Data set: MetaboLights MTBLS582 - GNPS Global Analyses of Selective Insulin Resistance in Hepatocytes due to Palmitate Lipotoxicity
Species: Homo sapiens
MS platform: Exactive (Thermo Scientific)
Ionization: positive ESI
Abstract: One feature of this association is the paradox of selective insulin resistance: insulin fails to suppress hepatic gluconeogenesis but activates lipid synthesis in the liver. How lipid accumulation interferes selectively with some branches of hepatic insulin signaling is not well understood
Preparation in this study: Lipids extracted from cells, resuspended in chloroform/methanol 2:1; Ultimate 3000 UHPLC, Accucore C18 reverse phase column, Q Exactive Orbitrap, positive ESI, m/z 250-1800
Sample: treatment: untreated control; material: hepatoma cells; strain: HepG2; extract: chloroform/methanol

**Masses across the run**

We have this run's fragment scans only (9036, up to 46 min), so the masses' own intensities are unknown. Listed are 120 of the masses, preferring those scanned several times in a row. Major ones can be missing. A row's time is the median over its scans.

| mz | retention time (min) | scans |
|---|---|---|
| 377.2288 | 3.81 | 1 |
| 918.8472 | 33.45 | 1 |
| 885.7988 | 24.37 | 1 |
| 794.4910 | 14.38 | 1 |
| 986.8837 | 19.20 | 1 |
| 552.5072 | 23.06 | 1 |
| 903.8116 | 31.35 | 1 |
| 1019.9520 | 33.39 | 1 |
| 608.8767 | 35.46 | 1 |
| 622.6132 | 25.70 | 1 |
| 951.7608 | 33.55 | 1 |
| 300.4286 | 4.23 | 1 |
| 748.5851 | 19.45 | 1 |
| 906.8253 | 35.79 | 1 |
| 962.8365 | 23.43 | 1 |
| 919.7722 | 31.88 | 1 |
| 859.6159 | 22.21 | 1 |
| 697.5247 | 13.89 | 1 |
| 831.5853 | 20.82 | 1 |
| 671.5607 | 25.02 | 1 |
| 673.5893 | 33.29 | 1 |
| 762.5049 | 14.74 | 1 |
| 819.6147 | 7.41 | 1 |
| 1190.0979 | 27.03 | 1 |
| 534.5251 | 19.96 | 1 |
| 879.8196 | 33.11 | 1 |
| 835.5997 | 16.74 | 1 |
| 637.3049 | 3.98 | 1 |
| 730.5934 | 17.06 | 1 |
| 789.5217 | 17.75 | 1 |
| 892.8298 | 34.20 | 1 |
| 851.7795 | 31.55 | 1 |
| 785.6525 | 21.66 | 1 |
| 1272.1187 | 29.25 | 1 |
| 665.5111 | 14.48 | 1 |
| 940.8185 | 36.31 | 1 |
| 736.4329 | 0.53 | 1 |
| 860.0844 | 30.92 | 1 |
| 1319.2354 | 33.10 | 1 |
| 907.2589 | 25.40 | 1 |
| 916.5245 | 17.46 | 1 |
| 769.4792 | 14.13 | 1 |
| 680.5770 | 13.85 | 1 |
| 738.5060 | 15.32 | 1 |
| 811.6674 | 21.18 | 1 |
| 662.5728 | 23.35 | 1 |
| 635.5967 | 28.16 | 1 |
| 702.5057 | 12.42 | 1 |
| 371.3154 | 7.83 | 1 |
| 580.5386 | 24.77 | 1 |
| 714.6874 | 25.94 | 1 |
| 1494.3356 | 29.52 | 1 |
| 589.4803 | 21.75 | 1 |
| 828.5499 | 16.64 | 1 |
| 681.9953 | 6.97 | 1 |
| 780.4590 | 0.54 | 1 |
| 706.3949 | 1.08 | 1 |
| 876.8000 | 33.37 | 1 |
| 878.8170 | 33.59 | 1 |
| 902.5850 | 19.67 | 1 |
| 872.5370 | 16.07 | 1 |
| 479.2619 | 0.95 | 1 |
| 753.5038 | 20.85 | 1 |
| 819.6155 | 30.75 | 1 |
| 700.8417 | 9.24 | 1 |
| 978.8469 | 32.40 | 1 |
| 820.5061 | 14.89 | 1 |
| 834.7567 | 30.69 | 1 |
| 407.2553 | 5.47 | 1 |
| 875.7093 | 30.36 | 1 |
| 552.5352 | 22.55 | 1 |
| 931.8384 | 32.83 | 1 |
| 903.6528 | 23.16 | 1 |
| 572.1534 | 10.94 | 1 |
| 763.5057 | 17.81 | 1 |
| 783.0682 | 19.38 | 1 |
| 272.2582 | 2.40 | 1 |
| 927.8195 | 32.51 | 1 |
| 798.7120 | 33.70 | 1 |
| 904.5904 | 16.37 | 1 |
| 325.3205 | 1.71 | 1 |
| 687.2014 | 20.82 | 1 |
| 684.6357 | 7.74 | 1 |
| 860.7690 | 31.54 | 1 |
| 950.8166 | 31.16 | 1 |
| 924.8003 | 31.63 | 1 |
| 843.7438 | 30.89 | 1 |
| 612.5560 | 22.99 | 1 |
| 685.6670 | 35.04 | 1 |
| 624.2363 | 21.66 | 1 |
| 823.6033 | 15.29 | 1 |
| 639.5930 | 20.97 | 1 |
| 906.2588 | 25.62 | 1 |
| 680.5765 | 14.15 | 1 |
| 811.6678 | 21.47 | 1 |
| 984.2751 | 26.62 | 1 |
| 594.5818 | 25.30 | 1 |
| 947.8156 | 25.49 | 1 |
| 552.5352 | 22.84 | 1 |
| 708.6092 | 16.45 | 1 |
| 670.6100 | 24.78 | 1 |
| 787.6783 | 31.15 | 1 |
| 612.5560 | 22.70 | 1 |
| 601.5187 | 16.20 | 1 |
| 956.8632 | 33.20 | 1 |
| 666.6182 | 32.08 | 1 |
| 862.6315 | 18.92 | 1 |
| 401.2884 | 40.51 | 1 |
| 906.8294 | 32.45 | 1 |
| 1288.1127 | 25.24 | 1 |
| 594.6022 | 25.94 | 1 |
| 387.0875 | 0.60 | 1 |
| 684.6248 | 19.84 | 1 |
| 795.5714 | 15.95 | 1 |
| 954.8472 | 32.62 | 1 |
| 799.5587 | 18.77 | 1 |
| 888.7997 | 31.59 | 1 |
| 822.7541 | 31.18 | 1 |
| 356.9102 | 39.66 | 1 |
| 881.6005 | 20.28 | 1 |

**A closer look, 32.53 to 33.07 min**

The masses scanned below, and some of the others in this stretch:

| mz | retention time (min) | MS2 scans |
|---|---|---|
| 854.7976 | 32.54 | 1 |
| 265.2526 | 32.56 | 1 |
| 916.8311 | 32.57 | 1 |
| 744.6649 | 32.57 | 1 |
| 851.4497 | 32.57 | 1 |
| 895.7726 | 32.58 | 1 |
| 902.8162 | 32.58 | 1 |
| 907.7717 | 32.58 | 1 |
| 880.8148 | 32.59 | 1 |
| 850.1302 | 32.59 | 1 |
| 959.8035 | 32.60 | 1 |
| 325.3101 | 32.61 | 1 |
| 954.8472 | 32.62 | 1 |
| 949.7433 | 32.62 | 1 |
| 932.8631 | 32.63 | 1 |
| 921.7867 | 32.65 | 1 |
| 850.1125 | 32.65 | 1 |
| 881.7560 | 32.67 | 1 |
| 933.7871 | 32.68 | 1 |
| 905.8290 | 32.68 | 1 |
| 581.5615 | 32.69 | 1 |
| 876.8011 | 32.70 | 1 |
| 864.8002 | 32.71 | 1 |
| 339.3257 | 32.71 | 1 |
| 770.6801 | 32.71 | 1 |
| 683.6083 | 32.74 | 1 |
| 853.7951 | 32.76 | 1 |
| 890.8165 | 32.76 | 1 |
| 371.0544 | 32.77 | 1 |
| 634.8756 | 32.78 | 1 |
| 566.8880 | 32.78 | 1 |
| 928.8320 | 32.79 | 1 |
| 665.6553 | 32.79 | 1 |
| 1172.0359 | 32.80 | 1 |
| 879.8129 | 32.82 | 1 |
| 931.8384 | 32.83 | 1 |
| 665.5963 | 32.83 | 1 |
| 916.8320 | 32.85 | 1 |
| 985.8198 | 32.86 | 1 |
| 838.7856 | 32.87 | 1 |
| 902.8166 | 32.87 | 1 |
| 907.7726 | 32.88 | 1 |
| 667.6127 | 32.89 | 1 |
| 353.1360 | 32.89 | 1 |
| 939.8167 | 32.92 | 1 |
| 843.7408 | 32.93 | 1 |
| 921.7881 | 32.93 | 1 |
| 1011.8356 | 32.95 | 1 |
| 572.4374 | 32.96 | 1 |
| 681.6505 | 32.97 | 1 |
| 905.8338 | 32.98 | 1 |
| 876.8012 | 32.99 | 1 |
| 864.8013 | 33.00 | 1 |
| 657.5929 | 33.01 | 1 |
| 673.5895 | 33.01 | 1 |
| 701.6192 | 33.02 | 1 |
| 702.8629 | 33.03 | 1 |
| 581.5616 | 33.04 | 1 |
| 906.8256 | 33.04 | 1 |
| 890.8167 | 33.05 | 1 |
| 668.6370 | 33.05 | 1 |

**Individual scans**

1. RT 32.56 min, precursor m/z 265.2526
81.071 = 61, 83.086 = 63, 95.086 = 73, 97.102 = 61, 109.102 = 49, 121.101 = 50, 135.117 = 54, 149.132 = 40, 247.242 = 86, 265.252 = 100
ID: Ion formula C18H33O+; adduct and structure open. (p = 1.00).
Annotated peaks:
265.252 C18H33O+ precursor
149.132 C11H17+
135.117 C10H15+
121.101 C9H13+
109.102 C8H13+
97.102 C7H13+
95.086 C7H11+
83.086 C6H11+
81.071 C6H9+

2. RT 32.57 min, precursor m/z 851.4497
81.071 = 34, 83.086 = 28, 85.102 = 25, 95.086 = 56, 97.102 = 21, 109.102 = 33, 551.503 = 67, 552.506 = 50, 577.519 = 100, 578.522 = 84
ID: Low-mass fragments fit 109.102 C8H13+, 97.102 C7H13+, 95.086 C7H11+, 85.102 C6H13+, 83.086 C6H11+, 81.071 C6H9+.

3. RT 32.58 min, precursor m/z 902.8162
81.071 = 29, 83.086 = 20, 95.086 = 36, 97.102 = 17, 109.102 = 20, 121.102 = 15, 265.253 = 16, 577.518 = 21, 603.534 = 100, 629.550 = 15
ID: Level 3: TG 54:3 | C57H104O6 | [M+NH4]+.
Annotated peaks:
265.253 C18H33O+
121.102 C9H13+
109.102 C8H13+
97.102 C7H13+
95.086 C7H11+
83.086 C6H11+
81.071 C6H9+

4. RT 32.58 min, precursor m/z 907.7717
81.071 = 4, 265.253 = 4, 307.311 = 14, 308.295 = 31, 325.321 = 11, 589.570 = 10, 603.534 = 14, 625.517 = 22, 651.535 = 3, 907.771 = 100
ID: Comes out with scan 3, and the two masses fit one molecule, C57H104O6, as [M+NH4]+ there and [M+Na]+ here. So this ion is probably C57H104NaO6+.
Annotated peaks:
907.771 C57H104NaO6+ precursor
651.535 C41H72NaO4+
625.517 C39H70NaO4+
603.534 C37H72NaO4+
265.253 C18H33O+
81.071 C6H9+

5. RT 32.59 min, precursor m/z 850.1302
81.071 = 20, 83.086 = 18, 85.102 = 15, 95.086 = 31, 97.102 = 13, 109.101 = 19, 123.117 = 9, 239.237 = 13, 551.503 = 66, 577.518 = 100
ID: Low-mass fragments fit 123.117 C9H15+, 109.101 C8H13+, 97.102 C7H13+, 95.086 C7H11+, 85.102 C6H13+, 83.086 C6H11+, 81.071 C6H9+.

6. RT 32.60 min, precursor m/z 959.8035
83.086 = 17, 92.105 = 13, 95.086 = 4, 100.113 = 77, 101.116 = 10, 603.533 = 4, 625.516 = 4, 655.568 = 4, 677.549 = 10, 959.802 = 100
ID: Ion formula C61H108NaO6+; adduct and structure open. Another ion of the same compound would help confirm this.

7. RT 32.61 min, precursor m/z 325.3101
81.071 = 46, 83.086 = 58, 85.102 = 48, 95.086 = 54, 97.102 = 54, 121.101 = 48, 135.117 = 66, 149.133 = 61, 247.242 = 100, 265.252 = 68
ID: Ion formula C21H41O2+; adduct and structure open. (p = 1.00).
Annotated peaks:
149.133 C11H17+
135.117 C10H15+
121.101 C9H13+
97.102 C7H13+
95.086 C7H11+
85.102 C6H13+
83.086 C6H11+
81.071 C6H9+

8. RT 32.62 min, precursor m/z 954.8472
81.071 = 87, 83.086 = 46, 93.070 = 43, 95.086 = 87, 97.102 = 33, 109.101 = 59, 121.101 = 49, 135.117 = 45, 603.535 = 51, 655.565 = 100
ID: Lipid: TG 58:5 (C61H108O6, [M+NH4]+). Sum composition; the individual chains are not resolved.
Annotated peaks:
135.117 C10H15+
121.101 C9H13+
109.101 C8H13+
97.102 C7H13+
95.086 C7H11+
93.070 C7H9+
83.086 C6H11+
81.071 C6H9+

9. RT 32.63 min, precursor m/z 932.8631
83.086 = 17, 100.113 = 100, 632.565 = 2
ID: Tentative composition C59H114NO6+. This scan alone may not settle the call. (p = 0.90).
Annotated peaks:
83.086 C6H11+

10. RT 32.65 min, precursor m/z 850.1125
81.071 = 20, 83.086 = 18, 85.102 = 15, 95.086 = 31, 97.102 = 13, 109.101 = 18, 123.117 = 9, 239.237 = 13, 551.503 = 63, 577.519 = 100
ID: Low-mass fragments fit 123.117 C9H15+, 109.101 C8H13+, 97.102 C7H13+, 95.086 C7H11+, 85.102 C6H13+, 83.086 C6H11+, 81.071 C6H9+.

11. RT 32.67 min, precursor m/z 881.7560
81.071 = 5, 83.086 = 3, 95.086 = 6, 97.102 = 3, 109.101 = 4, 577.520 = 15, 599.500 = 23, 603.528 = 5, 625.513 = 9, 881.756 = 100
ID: Ion formula C55H102NaO6+; adduct and structure open.

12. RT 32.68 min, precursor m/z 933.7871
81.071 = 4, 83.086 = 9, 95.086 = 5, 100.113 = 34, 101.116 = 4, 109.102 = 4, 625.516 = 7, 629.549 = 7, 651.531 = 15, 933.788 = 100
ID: Ion formula C59H106NaO6+; adduct and structure open. Another ion of the same compound would help confirm this.

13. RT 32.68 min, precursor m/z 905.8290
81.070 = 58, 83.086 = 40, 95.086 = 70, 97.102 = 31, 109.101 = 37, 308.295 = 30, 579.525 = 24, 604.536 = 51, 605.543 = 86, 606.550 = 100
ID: Tentative composition C56H109N2O6+. Another ion of the same compound would help confirm this. (p = 0.78).
Annotated peaks:
606.550 C38H72NO4+
308.295 C20H38NO+
109.101 C8H13+
97.102 C7H13+
95.086 C7H11+
83.086 C6H11+
81.070 C6H9+

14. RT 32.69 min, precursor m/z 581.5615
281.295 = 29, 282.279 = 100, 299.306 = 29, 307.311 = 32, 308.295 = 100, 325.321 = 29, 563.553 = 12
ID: Ion C36H73N2O3+, likely [M+H]+ of C36H72N2O3; structure open.

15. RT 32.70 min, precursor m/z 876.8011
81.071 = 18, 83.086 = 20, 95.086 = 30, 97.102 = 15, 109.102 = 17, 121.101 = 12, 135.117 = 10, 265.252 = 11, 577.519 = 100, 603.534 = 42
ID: Level 3: TG 52:2 | C55H102O6 | [M+NH4]+.
Annotated peaks:
135.117 C10H15+
121.101 C9H13+
109.102 C8H13+
97.102 C7H13+
95.086 C7H11+
83.086 C6H11+
81.071 C6H9+

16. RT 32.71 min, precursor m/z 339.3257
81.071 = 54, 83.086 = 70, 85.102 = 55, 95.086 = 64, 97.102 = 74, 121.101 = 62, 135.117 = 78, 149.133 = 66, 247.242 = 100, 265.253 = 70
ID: Ion formula C22H43O2+; adduct and structure open. (p = 1.00).
Annotated peaks:
149.133 C11H17+
135.117 C10H15+
121.101 C9H13+
97.102 C7H13+
95.086 C7H11+
85.102 C6H13+
83.086 C6H11+
81.071 C6H9+

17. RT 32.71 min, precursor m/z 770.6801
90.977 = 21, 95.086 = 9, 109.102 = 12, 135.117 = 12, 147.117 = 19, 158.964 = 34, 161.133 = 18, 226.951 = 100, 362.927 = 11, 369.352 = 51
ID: Low-mass fragments fit 161.133 C12H17+, 135.117 C10H15+, 109.102 C8H13+, 95.086 C7H11+.

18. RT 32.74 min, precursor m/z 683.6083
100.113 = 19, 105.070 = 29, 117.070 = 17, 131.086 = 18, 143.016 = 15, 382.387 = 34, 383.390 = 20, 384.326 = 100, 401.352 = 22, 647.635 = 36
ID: Neutral losses: HCl to 647.635. Low-mass fragments fit 131.086 C10H11+, 117.070 C9H9+, 105.070 C8H9+, 100.113 C6H14N+.

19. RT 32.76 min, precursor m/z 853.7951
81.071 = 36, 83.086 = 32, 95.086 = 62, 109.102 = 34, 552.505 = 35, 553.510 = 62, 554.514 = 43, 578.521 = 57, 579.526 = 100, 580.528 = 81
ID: Low-mass fragments fit 109.102 C8H13+, 95.086 C7H11+, 83.086 C6H11+, 81.071 C6H9+.

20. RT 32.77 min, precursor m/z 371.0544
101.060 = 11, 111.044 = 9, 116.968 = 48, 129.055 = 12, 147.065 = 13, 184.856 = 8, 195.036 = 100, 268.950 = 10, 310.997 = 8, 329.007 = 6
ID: Likely metal adduct ion. (p = 0.78)

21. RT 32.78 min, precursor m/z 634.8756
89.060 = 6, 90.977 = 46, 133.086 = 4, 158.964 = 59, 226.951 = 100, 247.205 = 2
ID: Likely salt cluster ion. (p = 0.80)

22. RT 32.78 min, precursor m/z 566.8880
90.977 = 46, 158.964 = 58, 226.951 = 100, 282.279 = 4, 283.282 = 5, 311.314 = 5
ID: Likely salt cluster ion. (p = 0.80)

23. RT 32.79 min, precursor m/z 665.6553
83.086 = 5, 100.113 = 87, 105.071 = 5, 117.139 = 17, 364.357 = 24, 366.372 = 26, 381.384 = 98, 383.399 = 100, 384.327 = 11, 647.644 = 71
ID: Ion C42H85N2O3+, likely [M+H]+ of C42H84N2O3; structure open.

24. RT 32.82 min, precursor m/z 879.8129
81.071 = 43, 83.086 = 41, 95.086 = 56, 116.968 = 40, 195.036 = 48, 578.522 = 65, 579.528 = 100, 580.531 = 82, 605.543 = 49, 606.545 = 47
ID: Tentative composition C54H107N2O6+. Another ion of the same compound would help confirm this.

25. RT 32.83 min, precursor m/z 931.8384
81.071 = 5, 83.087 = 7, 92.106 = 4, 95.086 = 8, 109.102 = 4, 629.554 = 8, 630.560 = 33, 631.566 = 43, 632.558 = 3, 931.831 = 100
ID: Low-mass fragments fit 109.102 C8H13+, 95.086 C7H11+, 81.071 C6H9+.

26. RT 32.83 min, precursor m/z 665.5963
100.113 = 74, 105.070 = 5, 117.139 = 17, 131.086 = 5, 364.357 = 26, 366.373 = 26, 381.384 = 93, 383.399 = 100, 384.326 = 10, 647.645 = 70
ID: Low-mass fragments fit 117.139 C6H17N2+, 105.070 C8H9+, 100.113 C6H14N+.

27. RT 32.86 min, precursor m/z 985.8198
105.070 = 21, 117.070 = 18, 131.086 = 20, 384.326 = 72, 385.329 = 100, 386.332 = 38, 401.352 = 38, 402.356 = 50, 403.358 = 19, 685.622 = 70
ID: Ion formula C63H110NaO6+; adduct and structure open. Another ion of the same compound would help confirm this.

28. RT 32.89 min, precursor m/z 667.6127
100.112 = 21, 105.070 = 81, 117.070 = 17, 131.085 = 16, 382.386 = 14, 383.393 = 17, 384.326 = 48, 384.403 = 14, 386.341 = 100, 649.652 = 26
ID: Low-mass fragments fit 117.070 C9H9+, 105.070 C8H9+, 100.112 C6H14N+.

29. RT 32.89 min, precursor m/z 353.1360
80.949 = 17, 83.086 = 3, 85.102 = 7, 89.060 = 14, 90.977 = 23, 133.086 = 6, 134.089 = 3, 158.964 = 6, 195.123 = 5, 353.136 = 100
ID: Low-mass fragments fit 133.086 C6H13O3+, 89.060 C4H9O2+, 85.102 C6H13+, 83.086 C6H11+. Possible markers: 133.086 (polyethylene glycol unit), 89.060 (polyethylene glycol unit).

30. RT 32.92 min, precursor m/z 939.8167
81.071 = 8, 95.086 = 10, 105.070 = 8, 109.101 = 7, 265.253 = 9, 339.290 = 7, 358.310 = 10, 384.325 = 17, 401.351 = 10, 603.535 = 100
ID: Low-mass fragments fit 109.101 C8H13+, 105.070 C8H9+, 95.086 C7H11+, 81.071 C6H9+.

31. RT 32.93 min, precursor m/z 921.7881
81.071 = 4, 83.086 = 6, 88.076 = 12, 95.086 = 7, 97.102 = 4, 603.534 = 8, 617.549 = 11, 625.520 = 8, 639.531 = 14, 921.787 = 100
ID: Ion formula C58H106NaO6+; adduct and structure open. (p = 0.92). Class: Glycerolipids.
Annotated peaks:
921.787 C58H106NaO6+ precursor
617.549 C38H74NaO4+
603.534 C37H72NaO4+
97.102 C7H13+
95.086 C7H11+
83.086 C6H11+
81.071 C6H9+

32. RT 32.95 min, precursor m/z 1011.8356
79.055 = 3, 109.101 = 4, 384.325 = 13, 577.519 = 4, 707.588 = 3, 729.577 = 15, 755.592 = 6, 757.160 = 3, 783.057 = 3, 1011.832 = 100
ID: Low-mass fragments fit 109.101 C8H13+, 79.055 C6H7+.

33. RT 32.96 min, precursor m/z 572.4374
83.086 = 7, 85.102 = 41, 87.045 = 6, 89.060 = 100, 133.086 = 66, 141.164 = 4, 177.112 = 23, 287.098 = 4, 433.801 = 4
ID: [M+NH4]+ of C28H58O10; a weak lead is CCCCCCCCCCOCCOCCOCCOCCOCCOCCOCCOCCOCCO or something close to it. (p = 0.52).
Structure candidates for C28H58O10 [M+NH4]+, most likely first:
CCCCCCCCCCOCCOCCOCCOCCOCCOCCOCCOCCOCCO (0.32)
CC(C)CCCCCCCOCCOCCOCCOCCOCCOCCOCCOCCOCCO (0.04)
something else (0.64)
Annotated peaks:
177.112 C8H17O4+
141.164 C10H21+
133.086 C6H13O3+
89.060 C4H9O2+
87.045 C4H7O2+
85.102 C6H13+
83.086 C6H11+

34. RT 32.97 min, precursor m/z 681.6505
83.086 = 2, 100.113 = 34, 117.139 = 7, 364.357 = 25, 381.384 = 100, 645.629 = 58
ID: Ion formula C42H85N2O4+; adduct and structure open.

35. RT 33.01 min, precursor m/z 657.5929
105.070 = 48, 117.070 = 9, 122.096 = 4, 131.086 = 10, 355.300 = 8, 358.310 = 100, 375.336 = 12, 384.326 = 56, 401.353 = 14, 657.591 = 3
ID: Tentative composition C42H77N2O3+.

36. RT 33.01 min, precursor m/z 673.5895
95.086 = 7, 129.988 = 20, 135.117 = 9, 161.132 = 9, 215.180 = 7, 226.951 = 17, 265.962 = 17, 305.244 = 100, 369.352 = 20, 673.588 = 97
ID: Tentative composition C45H78NaO2+. This scan alone may not settle the call.

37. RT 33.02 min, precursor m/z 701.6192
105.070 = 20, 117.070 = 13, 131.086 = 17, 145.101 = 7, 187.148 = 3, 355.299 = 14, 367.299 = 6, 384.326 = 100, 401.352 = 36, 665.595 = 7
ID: Tentative composition C44H81N2O4+. (p = 0.67).
Structure candidates for C44H80N2O4 [M+H]+, most likely first:
CCCCCCC(O)CCCCCCCCCCC(=O)NCc1cccc(CNC(=O)CCCCCCCCCCC(O)CCCCCC)c1 (0.42)
something else (0.58)
Annotated peaks:
145.101 C11H13+
131.086 C10H11+
117.070 C9H9+
105.070 C8H9+

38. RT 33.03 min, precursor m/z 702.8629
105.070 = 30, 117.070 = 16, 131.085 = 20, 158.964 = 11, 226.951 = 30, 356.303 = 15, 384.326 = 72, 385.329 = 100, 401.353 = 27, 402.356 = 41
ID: Low-mass fragments fit 131.085 C10H11+, 117.070 C9H9+, 105.070 C8H9+.

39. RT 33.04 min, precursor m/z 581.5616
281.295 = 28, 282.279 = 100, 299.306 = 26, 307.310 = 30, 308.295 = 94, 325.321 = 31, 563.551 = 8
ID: Ion C36H73N2O3+, likely [M+H]+ of C36H72N2O3; structure open.

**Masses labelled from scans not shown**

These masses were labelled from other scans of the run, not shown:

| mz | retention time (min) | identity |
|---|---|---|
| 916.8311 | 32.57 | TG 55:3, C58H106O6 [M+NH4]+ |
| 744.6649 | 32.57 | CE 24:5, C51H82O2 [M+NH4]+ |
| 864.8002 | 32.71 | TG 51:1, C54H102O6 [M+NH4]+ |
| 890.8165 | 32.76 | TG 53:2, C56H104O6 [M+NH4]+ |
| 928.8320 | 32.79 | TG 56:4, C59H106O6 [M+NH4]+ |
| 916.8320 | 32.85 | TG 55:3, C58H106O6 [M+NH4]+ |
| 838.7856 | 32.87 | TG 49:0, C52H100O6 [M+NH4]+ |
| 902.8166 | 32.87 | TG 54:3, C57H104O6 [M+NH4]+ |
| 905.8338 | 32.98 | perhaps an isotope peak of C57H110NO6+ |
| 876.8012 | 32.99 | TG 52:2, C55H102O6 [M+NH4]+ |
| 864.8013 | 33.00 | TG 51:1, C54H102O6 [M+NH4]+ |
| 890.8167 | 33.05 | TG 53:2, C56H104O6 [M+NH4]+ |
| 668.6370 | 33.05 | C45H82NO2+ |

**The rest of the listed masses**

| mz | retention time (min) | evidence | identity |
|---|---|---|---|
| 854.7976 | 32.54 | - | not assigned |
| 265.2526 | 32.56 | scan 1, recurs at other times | C18H33O+ (perhaps background, or a peak's tail) |
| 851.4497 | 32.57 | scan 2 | not assigned |
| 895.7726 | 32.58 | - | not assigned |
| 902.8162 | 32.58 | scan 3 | TG 54:3, C57H104O6 [M+NH4]+ |
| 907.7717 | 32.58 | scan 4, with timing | probably [M+Na]+ of the molecule that gives 902.8162 (TG 54:3) |
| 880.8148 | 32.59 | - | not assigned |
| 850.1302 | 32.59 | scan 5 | not assigned |
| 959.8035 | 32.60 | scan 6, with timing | probably [M+Na]+ of the molecule that gives 954.8472 (TG 58:5) |
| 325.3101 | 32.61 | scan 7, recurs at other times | C21H41O2+ (perhaps background, or a peak's tail) |
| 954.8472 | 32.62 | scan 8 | TG 58:5, C61H108O6 [M+NH4]+ |
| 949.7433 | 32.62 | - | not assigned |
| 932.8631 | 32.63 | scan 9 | tentatively C59H114NO6+ |
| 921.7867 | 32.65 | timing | probably [M+Na]+ of the molecule that gives 916.8311 (TG 55:3) |
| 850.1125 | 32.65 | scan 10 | not assigned |
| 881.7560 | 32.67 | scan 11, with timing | probably [M+Na]+ of the molecule that gives 876.8011 (TG 52:2) |
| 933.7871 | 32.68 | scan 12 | probably C59H106NaO6+ |
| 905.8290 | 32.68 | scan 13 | tentatively C56H109N2O6+ |
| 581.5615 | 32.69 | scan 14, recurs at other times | probably C36H72N2O3 [M+H]+ (perhaps background, or a peak's tail) |
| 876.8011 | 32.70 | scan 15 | TG 52:2, C55H102O6 [M+NH4]+ |
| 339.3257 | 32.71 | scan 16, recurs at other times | C22H43O2+ (perhaps background, or a peak's tail) |
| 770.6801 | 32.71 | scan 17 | not assigned |
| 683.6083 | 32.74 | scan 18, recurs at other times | not assigned (perhaps background, or a peak's tail) |
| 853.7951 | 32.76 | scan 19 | not assigned |
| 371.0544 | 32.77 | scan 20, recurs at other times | probably a metal adduct ion (perhaps background, or a peak's tail) |
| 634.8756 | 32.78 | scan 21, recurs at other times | probably a salt cluster ion (perhaps background, or a peak's tail) |
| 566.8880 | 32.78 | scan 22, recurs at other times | probably a salt cluster ion (perhaps background, or a peak's tail) |
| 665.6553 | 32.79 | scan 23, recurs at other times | probably C42H84N2O3 [M+H]+ (perhaps background, or a peak's tail) |
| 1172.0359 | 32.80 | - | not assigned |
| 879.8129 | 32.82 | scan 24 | tentatively C54H107N2O6+ |
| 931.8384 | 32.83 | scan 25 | not assigned |
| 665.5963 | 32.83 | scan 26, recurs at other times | not assigned (perhaps background, or a peak's tail) |
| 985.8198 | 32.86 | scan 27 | probably C63H110NaO6+ |
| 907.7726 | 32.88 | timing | probably [M+Na]+ of the molecule that gives 902.8166 (TG 54:3) |
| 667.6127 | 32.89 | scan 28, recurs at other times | not assigned (perhaps background, or a peak's tail) |
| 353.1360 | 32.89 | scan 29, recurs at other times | not assigned (perhaps background, or a peak's tail) |
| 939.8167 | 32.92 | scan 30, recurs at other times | not assigned (perhaps background, or a peak's tail) |
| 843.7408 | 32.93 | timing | probably [M+Na]+ of the molecule that gives 838.7856 (TG 49:0) |
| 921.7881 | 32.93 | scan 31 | C58H106NaO6+ |
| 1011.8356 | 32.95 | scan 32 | not assigned |
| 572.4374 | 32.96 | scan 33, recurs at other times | tentatively CCCCCCCCCCOCCOCCOCCOCCOCCOCCOCCOCCOCCO or an isomer, C28H58O10 [M+NH4]+, usually a lab contaminant (perhaps background, or a peak's tail) |
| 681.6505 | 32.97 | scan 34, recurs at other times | probably C42H85N2O4+ (perhaps background, or a peak's tail) |
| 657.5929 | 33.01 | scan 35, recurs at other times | tentatively C42H77N2O3+ (perhaps background, or a peak's tail) |
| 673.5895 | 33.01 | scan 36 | tentatively C45H78NaO2+ |
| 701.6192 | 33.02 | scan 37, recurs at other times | tentatively C44H81N2O4+ (perhaps background, or a peak's tail) |
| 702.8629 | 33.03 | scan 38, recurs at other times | not assigned (perhaps background, or a peak's tail) |
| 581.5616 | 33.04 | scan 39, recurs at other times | probably C36H72N2O3 [M+H]+ (perhaps background, or a peak's tail) |
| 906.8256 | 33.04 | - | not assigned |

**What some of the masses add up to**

- At 32.57 min, 2 masses probably come from one molecule, TG 55:3 (C58H106O6): 916.8311 [M+NH4]+ and 921.7867 [M+Na]+.
- At 32.58 min, 2 masses probably come from one molecule, TG 54:3 (C57H104O6): 902.8162 [M+NH4]+ and 907.7717 [M+Na]+.
- At 32.62 min, 2 masses probably come from one molecule, TG 58:5 (C61H108O6): 954.8472 [M+NH4]+ and 959.8035 [M+Na]+.
- At 32.70 min, 2 masses probably come from one molecule, TG 52:2 (C55H102O6): 876.8011 [M+NH4]+ and 881.7560 [M+Na]+.
- At 32.87 min, 2 masses probably come from one molecule, TG 49:0 (C52H100O6): 838.7856 [M+NH4]+ and 843.7408 [M+Na]+.
- At 32.87 min, 2 masses probably come from one molecule, TG 54:3 (C57H104O6): 902.8166 [M+NH4]+ and 907.7726 [M+Na]+.